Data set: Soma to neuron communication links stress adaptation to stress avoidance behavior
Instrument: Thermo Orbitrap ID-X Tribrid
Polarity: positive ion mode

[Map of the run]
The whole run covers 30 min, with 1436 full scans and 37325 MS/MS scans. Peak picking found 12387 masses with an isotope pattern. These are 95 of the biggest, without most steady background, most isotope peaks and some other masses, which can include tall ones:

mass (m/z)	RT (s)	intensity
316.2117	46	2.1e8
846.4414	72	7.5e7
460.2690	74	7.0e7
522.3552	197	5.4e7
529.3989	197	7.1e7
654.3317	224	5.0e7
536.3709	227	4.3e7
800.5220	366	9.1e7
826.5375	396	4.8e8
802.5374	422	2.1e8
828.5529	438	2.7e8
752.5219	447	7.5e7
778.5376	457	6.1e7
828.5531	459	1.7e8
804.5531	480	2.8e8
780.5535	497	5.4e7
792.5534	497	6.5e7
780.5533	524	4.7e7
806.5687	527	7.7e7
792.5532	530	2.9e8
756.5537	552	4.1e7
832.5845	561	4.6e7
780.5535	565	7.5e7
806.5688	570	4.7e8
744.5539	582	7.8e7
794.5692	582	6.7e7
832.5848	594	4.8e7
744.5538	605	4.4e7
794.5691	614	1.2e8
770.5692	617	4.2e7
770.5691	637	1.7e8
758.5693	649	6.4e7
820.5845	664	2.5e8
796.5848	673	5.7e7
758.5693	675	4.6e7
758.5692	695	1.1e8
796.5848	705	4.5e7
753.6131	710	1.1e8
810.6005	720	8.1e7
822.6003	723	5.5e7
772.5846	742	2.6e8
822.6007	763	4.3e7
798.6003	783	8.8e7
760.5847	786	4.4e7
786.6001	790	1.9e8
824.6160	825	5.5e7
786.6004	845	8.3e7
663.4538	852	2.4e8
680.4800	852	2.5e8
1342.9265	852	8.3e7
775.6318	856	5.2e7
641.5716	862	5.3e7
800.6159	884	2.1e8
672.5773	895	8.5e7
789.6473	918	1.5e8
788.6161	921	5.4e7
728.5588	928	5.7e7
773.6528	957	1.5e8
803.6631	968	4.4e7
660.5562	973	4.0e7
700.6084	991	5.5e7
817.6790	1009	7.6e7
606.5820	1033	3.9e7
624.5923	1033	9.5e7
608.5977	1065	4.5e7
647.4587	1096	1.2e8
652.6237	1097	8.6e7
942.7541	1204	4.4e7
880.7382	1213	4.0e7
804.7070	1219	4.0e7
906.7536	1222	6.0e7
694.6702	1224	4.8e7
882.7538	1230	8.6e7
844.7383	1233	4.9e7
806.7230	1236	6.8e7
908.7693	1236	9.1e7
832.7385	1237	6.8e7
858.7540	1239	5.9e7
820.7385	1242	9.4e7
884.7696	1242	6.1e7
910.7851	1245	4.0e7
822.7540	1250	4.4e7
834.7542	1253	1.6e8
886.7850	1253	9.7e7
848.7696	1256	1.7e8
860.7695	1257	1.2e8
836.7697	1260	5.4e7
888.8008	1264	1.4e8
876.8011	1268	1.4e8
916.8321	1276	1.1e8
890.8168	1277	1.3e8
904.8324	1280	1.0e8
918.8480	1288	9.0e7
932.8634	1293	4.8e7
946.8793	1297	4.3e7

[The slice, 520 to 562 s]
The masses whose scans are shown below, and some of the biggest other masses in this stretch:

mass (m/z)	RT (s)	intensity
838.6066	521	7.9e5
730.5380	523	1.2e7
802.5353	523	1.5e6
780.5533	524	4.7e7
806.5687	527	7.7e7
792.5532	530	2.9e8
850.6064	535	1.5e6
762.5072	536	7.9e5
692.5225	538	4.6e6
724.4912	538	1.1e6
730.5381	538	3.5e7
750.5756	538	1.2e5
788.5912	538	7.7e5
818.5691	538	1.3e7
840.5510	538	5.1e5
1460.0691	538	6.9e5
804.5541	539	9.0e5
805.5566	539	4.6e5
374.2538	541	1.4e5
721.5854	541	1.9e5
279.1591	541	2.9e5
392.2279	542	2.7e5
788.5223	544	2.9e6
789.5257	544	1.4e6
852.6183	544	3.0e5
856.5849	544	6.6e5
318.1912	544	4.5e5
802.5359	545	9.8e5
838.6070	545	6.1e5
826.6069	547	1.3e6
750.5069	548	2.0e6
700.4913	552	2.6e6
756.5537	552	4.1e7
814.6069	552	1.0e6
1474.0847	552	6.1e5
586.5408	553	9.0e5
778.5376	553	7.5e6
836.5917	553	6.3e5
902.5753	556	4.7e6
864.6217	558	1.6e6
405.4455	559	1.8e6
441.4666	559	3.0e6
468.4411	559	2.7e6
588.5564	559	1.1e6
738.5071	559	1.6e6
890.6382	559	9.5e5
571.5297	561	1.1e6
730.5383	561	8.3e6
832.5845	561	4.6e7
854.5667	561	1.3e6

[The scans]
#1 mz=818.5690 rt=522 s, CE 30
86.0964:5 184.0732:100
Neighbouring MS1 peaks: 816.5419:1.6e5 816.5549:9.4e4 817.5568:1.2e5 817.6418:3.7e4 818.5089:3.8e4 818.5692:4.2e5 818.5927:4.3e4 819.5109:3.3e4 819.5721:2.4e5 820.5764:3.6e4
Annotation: Composition C47H81NO8P+; not identified further.
Annotated peaks:
- 86.0964: C5H12N+
- 184.0732: C5H15NO4P+

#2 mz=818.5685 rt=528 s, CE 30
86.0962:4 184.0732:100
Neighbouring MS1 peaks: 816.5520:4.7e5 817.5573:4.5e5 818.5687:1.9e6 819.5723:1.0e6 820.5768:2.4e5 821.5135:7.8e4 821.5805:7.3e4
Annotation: C47H81NO8P+; most likely C47H80NO8P as [M+H]+. No structure assigned.
Annotated peaks:
- 184.0732: C5H15NO4P+

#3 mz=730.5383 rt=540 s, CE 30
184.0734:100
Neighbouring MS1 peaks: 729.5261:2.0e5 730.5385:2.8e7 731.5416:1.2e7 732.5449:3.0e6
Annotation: Composition C40H77NO8P+; not identified further.
Annotated peaks:
- 184.0734: C5H15NO4P+

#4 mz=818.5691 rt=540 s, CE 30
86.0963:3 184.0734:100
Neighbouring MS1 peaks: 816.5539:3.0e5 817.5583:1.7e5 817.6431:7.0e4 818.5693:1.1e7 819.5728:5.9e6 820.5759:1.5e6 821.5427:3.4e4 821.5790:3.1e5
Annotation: C47H81NO8P+; most likely C47H80NO8P as [M+H]+. No structure assigned.
Annotated peaks:
- 184.0734: C5H15NO4P+

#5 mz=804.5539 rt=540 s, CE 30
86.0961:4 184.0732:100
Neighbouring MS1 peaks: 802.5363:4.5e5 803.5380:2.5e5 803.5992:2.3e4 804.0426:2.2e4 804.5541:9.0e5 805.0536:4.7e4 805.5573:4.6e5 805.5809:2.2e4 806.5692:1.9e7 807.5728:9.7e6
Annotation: [M+H]+ of PC 38:7, C46H78NO8P (rule-based lipid annotation).
Annotated peaks:
- 86.0961: C5H12N+
- 184.0732: C5H15NO4P+

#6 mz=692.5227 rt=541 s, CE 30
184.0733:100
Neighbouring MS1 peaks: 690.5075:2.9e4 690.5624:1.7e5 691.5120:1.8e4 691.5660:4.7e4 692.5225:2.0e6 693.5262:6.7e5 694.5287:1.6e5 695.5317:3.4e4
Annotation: C37H75NO8P+; most likely C37H74NO8P as [M+H]+. No structure assigned.
Annotated peaks:
- 184.0733: C5H15NO4P+

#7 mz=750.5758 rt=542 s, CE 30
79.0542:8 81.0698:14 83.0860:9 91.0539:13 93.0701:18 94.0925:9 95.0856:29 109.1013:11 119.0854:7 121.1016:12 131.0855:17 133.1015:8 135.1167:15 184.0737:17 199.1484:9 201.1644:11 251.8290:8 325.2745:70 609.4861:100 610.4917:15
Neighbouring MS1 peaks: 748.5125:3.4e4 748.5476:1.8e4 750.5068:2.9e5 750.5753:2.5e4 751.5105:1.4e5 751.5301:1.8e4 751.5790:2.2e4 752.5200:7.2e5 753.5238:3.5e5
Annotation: Small ions: 135.1167 C10H15+, 131.0855 C10H11+, 119.0854 C9H11+, 109.1013 C8H13+, 95.0856 C7H11+, 93.0701 C7H9+, 91.0539 C7H7+, 81.0698 C6H9+, 79.0542 C6H7+. The spectrum may be mixed.

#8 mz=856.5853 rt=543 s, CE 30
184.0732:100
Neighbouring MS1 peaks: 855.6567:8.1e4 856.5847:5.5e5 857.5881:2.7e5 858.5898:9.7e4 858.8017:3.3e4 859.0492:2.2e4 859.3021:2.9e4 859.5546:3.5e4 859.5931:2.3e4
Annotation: C50H83NO8P+; most likely C50H82NO8P as [M+H]+. No structure assigned. Likely class: Glycerophospholipids.
Annotated peaks:
- 184.0732: C5H15NO4P+

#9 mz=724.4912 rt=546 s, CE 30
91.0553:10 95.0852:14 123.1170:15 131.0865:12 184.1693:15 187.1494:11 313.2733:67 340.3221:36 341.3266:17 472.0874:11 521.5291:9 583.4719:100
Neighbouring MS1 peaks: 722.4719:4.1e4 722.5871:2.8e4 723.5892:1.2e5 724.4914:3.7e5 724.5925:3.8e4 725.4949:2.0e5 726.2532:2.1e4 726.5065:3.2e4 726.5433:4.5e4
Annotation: phosphatidylethanolamine; PE 35:5; C40H70NO8P; [M+H]+.
Annotated peaks:
- 95.0852: C7H11+
- 123.1170: C9H15+
- 184.1693: C11H22NO+
- 313.2733: C19H37O3+
- 583.4719: C38H63O4+

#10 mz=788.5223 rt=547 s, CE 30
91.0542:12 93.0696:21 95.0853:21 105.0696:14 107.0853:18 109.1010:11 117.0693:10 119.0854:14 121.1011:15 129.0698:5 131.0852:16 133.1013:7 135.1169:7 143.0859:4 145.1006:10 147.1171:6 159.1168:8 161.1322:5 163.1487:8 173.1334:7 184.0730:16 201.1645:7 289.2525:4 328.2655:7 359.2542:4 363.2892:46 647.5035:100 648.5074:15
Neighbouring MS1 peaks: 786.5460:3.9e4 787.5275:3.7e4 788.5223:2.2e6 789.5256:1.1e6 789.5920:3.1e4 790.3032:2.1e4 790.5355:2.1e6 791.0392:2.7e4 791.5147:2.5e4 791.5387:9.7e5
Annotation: Composition C45H75NO8P+; not identified further. Likely class: Glycerophospholipids.
Annotated peaks:
- 91.0542: C7H7+
- 93.0696: C7H9+
- 95.0853: C7H11+
- 105.0696: C8H9+
- 107.0853: C8H11+
- 109.1010: C8H13+
- 117.0693: C9H9+
- 119.0854: C9H11+
- 121.1011: C9H13+
- 129.0698: C10H9+
- 131.0852: C10H11+
- 133.1013: C10H13+
- 135.1169: C10H15+
- 145.1006: C11H13+
- 147.1171: C11H15+
- 159.1168: C12H15+
- 161.1322: C12H17+
- 163.1487: C12H19+
- 184.0730: C5H15NO4P+
- 363.2892: C23H39O3+
- 647.5035: C43H67O4+

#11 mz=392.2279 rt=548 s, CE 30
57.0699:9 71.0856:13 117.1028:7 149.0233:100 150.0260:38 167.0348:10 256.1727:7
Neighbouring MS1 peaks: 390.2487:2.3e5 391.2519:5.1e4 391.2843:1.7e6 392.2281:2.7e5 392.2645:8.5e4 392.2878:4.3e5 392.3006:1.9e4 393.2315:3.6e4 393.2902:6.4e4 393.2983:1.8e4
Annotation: Best ion formula, uncertain: C18H34NO8+. This spectrum alone may not be enough to confirm it. The spectrum may be mixed.
Annotated peaks:
- 57.0699: C4H9+
- 71.0856: C5H11+
- 149.0233: C8H5O3+

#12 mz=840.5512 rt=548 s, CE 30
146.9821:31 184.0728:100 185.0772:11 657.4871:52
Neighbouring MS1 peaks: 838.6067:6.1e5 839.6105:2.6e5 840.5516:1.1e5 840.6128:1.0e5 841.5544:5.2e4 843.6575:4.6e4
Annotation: This mass peaks at the same time as that of scan 2, and the two masses fit one molecule, C47H80NO8P, as [M+H]+ there and [M+Na]+ here. The ion is then C47H80NNaO8P+.
Annotated peaks:
- 146.9821: C2H5NaO4P+
- 657.4871: C44H65O4+

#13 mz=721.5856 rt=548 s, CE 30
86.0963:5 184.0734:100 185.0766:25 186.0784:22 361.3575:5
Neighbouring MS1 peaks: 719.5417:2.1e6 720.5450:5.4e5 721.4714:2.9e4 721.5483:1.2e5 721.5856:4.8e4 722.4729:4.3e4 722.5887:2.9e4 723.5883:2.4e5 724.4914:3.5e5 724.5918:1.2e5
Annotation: C39H82N2O7P+; most likely C39H81N2O7P as [M+H]+. No structure assigned. The spectrum may be mixed.
Annotated peaks:
- 86.0963: C5H12N+
- 184.0734: C5H15NO4P+
- 361.3575: C24H45N2+

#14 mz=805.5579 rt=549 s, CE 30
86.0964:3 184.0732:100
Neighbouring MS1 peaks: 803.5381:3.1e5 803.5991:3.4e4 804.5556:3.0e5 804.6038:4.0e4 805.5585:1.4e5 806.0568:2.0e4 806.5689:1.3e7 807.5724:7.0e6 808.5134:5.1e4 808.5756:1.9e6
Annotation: Likely the lipid PC 38:7 (C46H78NO8P, [M+H]+). What was isolated is the M+1 isotope of that ion.

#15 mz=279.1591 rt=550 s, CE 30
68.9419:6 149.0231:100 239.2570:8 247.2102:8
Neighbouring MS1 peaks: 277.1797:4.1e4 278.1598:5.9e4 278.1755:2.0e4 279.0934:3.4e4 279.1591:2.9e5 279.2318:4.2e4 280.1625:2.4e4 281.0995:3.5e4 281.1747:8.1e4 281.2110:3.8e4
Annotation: Best ion formula, uncertain: C16H23O4+.
Possible structures for C16H22O4 [M+H]+ (probability):
- Dibutyl phthalate, CCCCOC(=O)c1ccccc1C(=O)OCCCC 0.26
- Octyl hydrogen phthalate, CCCCCCCCOC(=O)c1ccccc1C(=O)O 0.05
- Diisobutyl phthalate, CC(C)COC(=O)c1ccccc1C(=O)OCC(C)C 0.04
- none of these 0.65
Annotated peaks:
- 149.0231: C8H5O3+

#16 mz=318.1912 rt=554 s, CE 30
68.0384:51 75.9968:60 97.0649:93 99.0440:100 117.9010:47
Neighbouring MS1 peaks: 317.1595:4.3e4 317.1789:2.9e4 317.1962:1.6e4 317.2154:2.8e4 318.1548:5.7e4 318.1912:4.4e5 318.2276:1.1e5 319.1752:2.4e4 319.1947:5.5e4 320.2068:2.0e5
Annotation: Composition C15H28NO6+; not identified further. This scan alone may not settle the call.
Annotated peaks:
- 97.0649: C6H9O+
- 99.0440: C5H7O2+

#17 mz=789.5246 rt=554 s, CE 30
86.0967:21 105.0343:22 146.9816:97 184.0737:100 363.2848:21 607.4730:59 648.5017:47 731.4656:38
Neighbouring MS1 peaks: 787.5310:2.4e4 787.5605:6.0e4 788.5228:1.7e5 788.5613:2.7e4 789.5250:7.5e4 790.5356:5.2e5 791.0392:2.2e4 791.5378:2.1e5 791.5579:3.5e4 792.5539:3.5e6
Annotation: Best ion formula, uncertain: C45H75NO8P+. What was isolated is the M+1 isotope of that ion.

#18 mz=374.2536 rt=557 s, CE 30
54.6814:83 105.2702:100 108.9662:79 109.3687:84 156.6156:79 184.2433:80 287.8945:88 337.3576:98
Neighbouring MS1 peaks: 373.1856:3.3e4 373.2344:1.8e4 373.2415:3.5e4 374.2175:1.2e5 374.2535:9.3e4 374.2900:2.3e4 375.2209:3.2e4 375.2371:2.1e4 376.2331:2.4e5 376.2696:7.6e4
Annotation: Best ion formula, uncertain: C19H36NO6+. This scan alone may not settle the call. Much of the strong signal is not assigned to this ion. The spectrum may be mixed.

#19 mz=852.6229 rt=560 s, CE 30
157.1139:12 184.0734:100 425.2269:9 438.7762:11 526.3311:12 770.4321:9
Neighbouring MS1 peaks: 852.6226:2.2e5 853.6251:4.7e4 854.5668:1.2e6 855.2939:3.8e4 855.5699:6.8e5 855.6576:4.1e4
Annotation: Best ion formula, uncertain: C47H87N3O8P+. Another ion of the same compound would help confirm this.
Annotated peaks:
- 184.0734: C5H15NO4P+

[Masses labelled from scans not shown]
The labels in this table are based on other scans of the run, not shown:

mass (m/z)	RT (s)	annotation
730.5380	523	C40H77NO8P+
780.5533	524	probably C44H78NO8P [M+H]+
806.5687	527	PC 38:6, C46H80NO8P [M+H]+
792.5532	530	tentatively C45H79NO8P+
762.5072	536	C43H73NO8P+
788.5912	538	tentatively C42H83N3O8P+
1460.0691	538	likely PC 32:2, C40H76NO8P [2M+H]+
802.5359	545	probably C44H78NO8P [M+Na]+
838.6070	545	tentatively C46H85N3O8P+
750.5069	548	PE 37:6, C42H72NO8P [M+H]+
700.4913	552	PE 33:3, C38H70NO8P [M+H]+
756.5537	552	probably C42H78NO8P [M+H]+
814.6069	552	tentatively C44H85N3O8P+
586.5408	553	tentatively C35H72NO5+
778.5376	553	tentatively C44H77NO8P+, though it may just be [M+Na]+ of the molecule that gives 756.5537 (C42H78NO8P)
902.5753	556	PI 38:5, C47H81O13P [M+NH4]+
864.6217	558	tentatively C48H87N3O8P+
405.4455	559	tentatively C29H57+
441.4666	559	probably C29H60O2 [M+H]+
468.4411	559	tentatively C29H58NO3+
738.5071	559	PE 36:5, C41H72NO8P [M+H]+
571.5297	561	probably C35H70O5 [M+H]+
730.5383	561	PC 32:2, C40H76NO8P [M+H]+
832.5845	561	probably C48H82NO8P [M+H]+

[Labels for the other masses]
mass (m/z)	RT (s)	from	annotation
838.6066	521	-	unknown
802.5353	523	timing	probably [M+Na]+ of the molecule that gives 780.5533 (C44H78NO8P)
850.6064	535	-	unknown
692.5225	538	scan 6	probably C37H74NO8P [M+H]+
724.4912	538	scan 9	PE 35:5, C40H70NO8P [M+H]+
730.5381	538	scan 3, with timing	probably [M+H]+ of the molecule that gives 1460.0691 (likely PC 32:2)
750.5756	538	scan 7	unknown
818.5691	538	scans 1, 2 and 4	probably C47H80NO8P [M+H]+
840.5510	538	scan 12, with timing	probably [M+Na]+ of the molecule that gives 818.5691 (C47H80NO8P)
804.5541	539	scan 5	PC 38:7, C46H78NO8P [M+H]+
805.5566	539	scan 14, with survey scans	probably an isotope peak of 804.5541
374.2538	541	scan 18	tentatively C19H36NO6+ (the spectrum may be mixed)
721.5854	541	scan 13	probably C39H81N2O7P [M+H]+ (the spectrum may be mixed)
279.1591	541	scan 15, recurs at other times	tentatively C16H23O4+ (perhaps background, or a peak's tail)
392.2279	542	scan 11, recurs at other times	tentatively C18H34NO8+ (the spectrum may be mixed) (perhaps background, or a peak's tail)
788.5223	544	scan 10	C45H75NO8P+
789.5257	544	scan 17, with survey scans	probably an isotope peak of 788.5223
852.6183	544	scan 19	tentatively C47H87N3O8P+
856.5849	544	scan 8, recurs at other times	probably C50H82NO8P [M+H]+ (perhaps background, or a peak's tail)
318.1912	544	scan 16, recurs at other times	probably C15H28NO6+ (perhaps background, or a peak's tail)
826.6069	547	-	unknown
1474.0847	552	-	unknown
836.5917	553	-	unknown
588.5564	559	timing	probably [M+NH4]+ of the molecule that gives 571.5297 (C35H70O5)
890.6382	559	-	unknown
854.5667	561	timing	probably [M+Na]+ of the molecule that gives 832.5845 (C48H82NO8P)

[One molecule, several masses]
- At 524 s, 2 masses probably come from one molecule, C44H78NO8P: 780.5533 [M+H]+ and 802.5353 [M+Na]+.
- At 538 s, 2 masses probably come from one molecule, likely PC 32:2 (C40H76NO8P): 1460.0691 [2M+H]+ and 730.5381 [M+H]+.
- At 538 s, 2 masses probably come from one molecule, C47H80NO8P: 818.5691 [M+H]+ and 840.5510 [M+Na]+.
- At 561 s, 2 masses probably come from one molecule, C48H82NO8P: 832.5845 [M+H]+ and 854.5667 [M+Na]+.
- At 561 s, 2 masses probably come from one molecule, C35H70O5: 571.5297 [M+H]+ and 588.5564 [M+NH4]+.